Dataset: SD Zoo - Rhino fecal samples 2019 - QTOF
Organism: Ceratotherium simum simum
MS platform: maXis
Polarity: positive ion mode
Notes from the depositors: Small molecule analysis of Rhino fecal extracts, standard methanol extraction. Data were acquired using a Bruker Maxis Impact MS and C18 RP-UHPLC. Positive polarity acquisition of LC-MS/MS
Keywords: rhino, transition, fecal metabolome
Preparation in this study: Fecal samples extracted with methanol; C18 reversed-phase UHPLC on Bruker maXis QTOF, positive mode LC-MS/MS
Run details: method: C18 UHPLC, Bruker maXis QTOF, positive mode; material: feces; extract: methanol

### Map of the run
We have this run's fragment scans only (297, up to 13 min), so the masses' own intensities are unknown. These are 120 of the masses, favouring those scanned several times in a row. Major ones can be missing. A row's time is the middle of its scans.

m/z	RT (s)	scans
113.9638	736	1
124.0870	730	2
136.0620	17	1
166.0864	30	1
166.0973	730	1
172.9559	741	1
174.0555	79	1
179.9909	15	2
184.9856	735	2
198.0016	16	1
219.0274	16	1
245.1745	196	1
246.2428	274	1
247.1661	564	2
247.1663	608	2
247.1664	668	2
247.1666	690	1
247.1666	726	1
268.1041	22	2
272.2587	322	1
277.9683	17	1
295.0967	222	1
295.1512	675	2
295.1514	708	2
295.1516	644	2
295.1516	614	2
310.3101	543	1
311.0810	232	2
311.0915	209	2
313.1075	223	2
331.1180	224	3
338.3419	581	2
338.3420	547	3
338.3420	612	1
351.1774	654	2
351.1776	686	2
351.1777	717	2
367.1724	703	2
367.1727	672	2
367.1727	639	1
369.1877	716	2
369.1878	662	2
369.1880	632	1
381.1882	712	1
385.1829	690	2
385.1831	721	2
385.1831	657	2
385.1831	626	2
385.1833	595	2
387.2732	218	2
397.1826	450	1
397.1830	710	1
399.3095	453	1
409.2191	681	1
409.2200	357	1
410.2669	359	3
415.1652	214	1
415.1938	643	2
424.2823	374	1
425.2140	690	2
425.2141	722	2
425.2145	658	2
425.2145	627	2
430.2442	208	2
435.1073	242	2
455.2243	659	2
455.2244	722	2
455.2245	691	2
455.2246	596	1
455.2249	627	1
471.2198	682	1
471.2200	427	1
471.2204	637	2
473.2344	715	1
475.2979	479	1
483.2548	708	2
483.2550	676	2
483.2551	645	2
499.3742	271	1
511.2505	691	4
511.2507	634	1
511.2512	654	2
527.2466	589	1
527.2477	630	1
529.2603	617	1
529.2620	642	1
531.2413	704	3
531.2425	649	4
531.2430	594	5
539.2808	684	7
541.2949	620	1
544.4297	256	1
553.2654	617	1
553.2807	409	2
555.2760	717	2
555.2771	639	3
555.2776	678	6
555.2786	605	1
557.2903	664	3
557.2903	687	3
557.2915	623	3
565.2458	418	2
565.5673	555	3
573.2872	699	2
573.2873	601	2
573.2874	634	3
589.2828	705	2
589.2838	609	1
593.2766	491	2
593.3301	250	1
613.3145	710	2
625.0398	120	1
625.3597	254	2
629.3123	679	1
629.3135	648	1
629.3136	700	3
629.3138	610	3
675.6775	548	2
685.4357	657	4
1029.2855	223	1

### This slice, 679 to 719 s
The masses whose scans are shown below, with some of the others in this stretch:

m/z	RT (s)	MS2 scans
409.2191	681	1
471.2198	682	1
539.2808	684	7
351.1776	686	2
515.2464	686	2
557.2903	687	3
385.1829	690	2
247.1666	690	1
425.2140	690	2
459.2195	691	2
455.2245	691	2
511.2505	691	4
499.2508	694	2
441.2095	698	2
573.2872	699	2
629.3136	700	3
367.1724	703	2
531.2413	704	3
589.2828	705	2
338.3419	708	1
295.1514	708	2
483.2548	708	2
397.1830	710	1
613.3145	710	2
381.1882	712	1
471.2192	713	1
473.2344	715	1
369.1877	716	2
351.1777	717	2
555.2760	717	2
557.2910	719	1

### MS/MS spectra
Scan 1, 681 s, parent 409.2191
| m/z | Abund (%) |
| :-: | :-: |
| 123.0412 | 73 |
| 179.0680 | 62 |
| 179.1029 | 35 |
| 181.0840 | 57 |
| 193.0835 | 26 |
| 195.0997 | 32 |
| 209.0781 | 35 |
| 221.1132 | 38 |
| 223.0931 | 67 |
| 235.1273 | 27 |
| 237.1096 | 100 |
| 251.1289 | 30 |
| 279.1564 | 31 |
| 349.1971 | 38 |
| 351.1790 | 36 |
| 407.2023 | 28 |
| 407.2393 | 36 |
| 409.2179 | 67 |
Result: Neutral losses: C2H4O2 to 349.1971. Best ion formula, uncertain: C20H34NaO7+. The call may need more than this one scan. Confidence 0.52.

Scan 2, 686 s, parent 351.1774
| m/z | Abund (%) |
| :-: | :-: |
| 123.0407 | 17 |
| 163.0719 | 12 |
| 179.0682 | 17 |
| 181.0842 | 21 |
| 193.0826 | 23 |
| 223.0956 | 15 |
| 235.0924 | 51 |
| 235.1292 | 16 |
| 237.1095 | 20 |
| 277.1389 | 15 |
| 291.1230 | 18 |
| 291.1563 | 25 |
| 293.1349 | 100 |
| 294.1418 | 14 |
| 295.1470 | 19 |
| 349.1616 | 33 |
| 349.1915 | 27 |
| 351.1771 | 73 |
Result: Neutral losses: C2H4O2 to 291.1563. Likely formula C17H28O6 ([M+Na]+, ion C17H28NaO6+). Confidence 0.82.

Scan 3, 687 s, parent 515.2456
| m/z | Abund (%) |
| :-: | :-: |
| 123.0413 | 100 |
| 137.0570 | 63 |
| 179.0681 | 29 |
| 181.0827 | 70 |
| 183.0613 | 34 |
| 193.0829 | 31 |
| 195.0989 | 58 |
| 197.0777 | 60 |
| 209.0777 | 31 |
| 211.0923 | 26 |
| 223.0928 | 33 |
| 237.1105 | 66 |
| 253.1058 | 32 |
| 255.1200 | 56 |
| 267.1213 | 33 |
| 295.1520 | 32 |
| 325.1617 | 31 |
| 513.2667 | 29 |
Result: Best ion formula, uncertain: C21H35N6O9+. The call may need more than this one scan. Confidence 0.65.

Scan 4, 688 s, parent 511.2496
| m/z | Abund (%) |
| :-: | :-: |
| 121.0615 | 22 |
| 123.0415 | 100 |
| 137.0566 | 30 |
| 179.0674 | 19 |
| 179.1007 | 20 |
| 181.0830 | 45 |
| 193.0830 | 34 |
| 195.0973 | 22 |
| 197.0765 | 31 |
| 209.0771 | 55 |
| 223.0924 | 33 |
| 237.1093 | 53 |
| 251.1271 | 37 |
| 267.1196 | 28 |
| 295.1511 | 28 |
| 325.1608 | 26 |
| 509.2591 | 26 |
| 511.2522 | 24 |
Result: Best ion formula, uncertain: C22H35N6O8+. The call may need more than this one scan. Confidence 0.64.
Possible structures for C22H34N6O8 [M+H]+ (probability): 39% CC(NC(=O)C1CCCN1C(=O)CNC(=O)C1CC(O)CN1C(=O)C1CCCN1C(=O)CN)C(=O)O; 61% something else

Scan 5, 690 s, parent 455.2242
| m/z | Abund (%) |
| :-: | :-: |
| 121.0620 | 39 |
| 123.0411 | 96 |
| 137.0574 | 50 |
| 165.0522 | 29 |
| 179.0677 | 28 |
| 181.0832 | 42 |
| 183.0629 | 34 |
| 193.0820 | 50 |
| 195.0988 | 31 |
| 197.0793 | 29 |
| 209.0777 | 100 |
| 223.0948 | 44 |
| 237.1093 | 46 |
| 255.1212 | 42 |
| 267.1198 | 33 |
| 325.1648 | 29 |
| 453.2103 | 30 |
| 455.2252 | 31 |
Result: Likely formula C21H36O9 ([M+Na]+, ion C21H36NaO9+). A better scan would help confirm this. Confidence 0.72.

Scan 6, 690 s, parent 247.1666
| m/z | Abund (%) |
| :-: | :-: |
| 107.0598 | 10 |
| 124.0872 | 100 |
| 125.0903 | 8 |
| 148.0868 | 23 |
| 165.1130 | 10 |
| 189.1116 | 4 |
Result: Fragment formulas: 165.1130 C8H13N4+, 148.0868 C8H10N3+, 124.0872 C6H10N3+, 107.0598 C6H7N2+. Best ion formula, uncertain: C12H19N6+. Confidence 0.74.

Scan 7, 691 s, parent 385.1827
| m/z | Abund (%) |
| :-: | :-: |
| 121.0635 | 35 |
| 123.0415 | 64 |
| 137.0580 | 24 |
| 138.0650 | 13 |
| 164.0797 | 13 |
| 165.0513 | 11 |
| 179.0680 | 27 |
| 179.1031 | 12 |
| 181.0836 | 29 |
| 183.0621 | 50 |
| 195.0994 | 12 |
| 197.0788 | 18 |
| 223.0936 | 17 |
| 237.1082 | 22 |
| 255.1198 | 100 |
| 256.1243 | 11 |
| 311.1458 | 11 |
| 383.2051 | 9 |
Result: Peaks explained: 311.1458 C14H24NaO6+, 179.1031 C9H16NaO2+. Best ion formula, uncertain: C17H30NaO8+. Confidence 0.60.

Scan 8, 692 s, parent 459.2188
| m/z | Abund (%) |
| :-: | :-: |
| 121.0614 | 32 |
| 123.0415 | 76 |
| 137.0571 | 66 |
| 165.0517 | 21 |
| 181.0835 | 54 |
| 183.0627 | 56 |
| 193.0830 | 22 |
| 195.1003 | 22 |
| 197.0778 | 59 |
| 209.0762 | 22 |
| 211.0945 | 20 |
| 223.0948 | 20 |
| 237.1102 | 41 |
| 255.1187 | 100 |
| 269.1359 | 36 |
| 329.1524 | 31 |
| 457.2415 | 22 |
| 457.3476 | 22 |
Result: Best ion formula, uncertain: C20H36NaO10+. Another ion of the same compound would help confirm this. Confidence 0.74.

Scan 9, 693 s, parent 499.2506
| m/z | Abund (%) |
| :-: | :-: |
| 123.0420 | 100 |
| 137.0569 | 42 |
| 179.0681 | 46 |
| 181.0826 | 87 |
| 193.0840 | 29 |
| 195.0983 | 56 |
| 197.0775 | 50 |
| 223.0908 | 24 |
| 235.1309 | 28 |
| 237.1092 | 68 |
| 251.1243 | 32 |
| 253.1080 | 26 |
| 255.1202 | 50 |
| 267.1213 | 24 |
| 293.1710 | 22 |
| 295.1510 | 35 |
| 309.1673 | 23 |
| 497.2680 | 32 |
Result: Best ion formula, uncertain: C23H40NaO10+. A better scan would help confirm this. Confidence 0.73.

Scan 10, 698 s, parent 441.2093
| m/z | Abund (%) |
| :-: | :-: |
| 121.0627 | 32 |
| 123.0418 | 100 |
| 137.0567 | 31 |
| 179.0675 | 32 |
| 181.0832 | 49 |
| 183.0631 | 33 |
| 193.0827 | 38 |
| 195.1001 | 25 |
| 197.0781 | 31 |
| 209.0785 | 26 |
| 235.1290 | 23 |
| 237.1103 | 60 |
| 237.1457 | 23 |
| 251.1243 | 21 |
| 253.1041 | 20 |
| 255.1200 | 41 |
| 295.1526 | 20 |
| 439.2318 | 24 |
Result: Likely formula C20H34O9 ([M+Na]+, ion C20H34NaO9+). A better scan would help confirm this. Confidence 0.74.

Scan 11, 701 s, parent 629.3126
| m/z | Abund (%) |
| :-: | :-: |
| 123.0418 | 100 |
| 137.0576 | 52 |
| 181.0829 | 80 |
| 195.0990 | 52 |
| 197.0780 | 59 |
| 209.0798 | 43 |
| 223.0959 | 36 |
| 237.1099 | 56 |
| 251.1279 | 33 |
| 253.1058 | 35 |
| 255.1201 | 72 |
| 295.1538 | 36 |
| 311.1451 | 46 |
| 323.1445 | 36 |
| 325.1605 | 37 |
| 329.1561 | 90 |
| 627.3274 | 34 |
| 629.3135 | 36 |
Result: Candidate ion formulas, none certain: C29H50NaO13+, score 0.09.

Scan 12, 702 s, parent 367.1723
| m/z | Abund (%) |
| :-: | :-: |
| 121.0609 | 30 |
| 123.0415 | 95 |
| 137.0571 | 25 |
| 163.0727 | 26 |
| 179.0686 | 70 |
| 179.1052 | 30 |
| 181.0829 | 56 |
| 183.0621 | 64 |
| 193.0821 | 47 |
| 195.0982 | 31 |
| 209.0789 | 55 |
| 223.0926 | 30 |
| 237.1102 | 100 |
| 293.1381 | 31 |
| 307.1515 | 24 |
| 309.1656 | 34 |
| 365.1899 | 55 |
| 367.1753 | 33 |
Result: Neutral losses: C2H4O2 to 307.1515. Likely formula C17H28O7 ([M+Na]+, ion C17H28NaO7+). A better scan would help confirm this. Confidence 0.77.

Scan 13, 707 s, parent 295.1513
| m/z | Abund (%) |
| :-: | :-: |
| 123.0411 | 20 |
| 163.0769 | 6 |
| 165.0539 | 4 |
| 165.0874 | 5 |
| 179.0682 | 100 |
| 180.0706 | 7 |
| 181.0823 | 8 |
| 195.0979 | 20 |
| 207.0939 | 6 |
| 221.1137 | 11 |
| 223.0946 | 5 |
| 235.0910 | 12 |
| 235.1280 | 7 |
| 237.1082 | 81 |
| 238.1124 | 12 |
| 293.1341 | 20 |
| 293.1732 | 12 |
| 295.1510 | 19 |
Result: Fragments: 221.1137 C11H18NaO3+, 165.0874 C8H14NaO2+. Best ion formula, uncertain: C14H24NaO5+. Confidence 0.80.
Possible structures for C14H24O5 [M+Na]+ (probability): 16% 1,2-bis[(4S)-2,2-dimethyl-1,3-dioxolan-4-yl]but-3-en-2-ol, C=CC(O)(CC1COC(C)(C)O1)C1COC(C)(C)O1; 84% something else

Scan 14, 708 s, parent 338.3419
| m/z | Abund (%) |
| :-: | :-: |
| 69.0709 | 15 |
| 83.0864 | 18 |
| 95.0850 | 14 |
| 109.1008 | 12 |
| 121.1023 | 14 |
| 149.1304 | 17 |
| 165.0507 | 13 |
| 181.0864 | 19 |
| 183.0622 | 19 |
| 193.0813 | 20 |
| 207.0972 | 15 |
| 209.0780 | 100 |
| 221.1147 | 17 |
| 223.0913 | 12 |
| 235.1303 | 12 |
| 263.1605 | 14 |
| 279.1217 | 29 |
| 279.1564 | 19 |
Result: Best ion formula, uncertain: C22H44NO+. The call may need more than this one scan. Much of the strong signal is not assigned to this ion.

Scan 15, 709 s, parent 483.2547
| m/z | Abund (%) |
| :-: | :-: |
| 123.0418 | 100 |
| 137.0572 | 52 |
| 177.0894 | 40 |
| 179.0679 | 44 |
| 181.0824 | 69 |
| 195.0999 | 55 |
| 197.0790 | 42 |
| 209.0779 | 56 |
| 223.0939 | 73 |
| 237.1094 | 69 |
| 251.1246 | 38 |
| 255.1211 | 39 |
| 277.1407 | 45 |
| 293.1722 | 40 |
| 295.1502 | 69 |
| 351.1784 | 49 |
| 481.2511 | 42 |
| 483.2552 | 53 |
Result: Unknown.

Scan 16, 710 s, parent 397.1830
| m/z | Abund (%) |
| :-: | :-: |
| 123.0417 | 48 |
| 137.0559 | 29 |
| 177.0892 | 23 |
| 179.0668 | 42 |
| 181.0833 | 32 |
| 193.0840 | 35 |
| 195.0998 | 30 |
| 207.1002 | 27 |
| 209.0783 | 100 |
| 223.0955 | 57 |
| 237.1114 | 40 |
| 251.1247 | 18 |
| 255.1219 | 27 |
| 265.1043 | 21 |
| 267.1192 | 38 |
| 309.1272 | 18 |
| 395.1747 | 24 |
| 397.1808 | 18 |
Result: Neutral losses: C6H10O4 to 251.1247. Likely formula C18H30O8 ([M+Na]+, ion C18H30NaO8+). A better scan would help confirm this. Confidence 0.84.

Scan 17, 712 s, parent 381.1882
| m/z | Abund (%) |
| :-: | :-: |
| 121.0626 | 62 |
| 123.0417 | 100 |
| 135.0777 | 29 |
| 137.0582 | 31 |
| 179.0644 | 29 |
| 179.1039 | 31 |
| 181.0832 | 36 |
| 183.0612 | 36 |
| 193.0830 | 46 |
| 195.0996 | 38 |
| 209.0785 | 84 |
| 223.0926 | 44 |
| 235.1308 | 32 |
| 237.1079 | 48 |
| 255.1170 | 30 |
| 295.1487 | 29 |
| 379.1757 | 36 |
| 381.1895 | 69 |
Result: Likely formula C18H30O7 ([M+Na]+, ion C18H30NaO7+). A better scan would help confirm this. Confidence 0.88.

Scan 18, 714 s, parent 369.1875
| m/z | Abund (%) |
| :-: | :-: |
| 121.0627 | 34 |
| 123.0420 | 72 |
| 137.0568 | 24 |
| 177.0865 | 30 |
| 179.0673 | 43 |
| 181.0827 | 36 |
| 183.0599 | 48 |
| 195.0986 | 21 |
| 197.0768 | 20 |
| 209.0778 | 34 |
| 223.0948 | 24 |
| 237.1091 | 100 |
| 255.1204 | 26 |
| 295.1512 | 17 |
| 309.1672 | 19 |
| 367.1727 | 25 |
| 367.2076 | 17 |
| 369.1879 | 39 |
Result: Neutral losses: C2H4O2 to 309.1672. Best ion formula, uncertain: C17H30NaO7+. Another ion of the same compound would help confirm this. Confidence 0.64.

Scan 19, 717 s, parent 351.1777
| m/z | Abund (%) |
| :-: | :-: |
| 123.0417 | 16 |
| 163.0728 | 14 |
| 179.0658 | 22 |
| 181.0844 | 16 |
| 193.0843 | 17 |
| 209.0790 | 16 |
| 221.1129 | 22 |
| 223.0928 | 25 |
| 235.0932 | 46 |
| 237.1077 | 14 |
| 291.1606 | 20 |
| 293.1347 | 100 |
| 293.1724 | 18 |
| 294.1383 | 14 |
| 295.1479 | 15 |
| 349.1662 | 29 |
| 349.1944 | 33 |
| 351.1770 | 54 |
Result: Likely formula C17H28O6 ([M+Na]+, ion C17H28NaO6+). Confidence 0.82.

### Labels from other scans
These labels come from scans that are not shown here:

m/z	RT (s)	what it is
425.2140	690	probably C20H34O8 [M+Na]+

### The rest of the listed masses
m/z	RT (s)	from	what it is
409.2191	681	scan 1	tentatively C20H34NaO7+
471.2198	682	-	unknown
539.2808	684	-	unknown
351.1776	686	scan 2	probably C17H28O6 [M+Na]+
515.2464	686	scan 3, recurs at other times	tentatively C21H35N6O9+ (perhaps background, or a peak's tail)
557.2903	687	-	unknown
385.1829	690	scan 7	tentatively C17H30NaO8+
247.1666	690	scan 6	tentatively C12H19N6+
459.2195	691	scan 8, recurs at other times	tentatively C20H36NaO10+ (perhaps background, or a peak's tail)
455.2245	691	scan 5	probably C21H36O9 [M+Na]+
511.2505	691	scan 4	tentatively C22H35N6O8+
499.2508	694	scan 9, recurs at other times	tentatively C23H40NaO10+ (perhaps background, or a peak's tail)
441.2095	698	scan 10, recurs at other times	probably C20H34O9 [M+Na]+ (perhaps background, or a peak's tail)
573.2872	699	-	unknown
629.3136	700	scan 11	unknown
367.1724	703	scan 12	probably C17H28O7 [M+Na]+
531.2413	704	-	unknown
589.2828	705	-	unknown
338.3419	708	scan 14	tentatively C22H44NO+ (the spectrum may be mixed)
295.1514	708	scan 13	tentatively C14H24NaO5+
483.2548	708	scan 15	unknown
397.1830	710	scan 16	probably C18H30O8 [M+Na]+
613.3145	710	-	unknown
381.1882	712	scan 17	probably C18H30O7 [M+Na]+
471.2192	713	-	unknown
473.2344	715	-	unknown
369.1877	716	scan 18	tentatively C17H30NaO7+
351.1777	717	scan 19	probably C17H28O6 [M+Na]+
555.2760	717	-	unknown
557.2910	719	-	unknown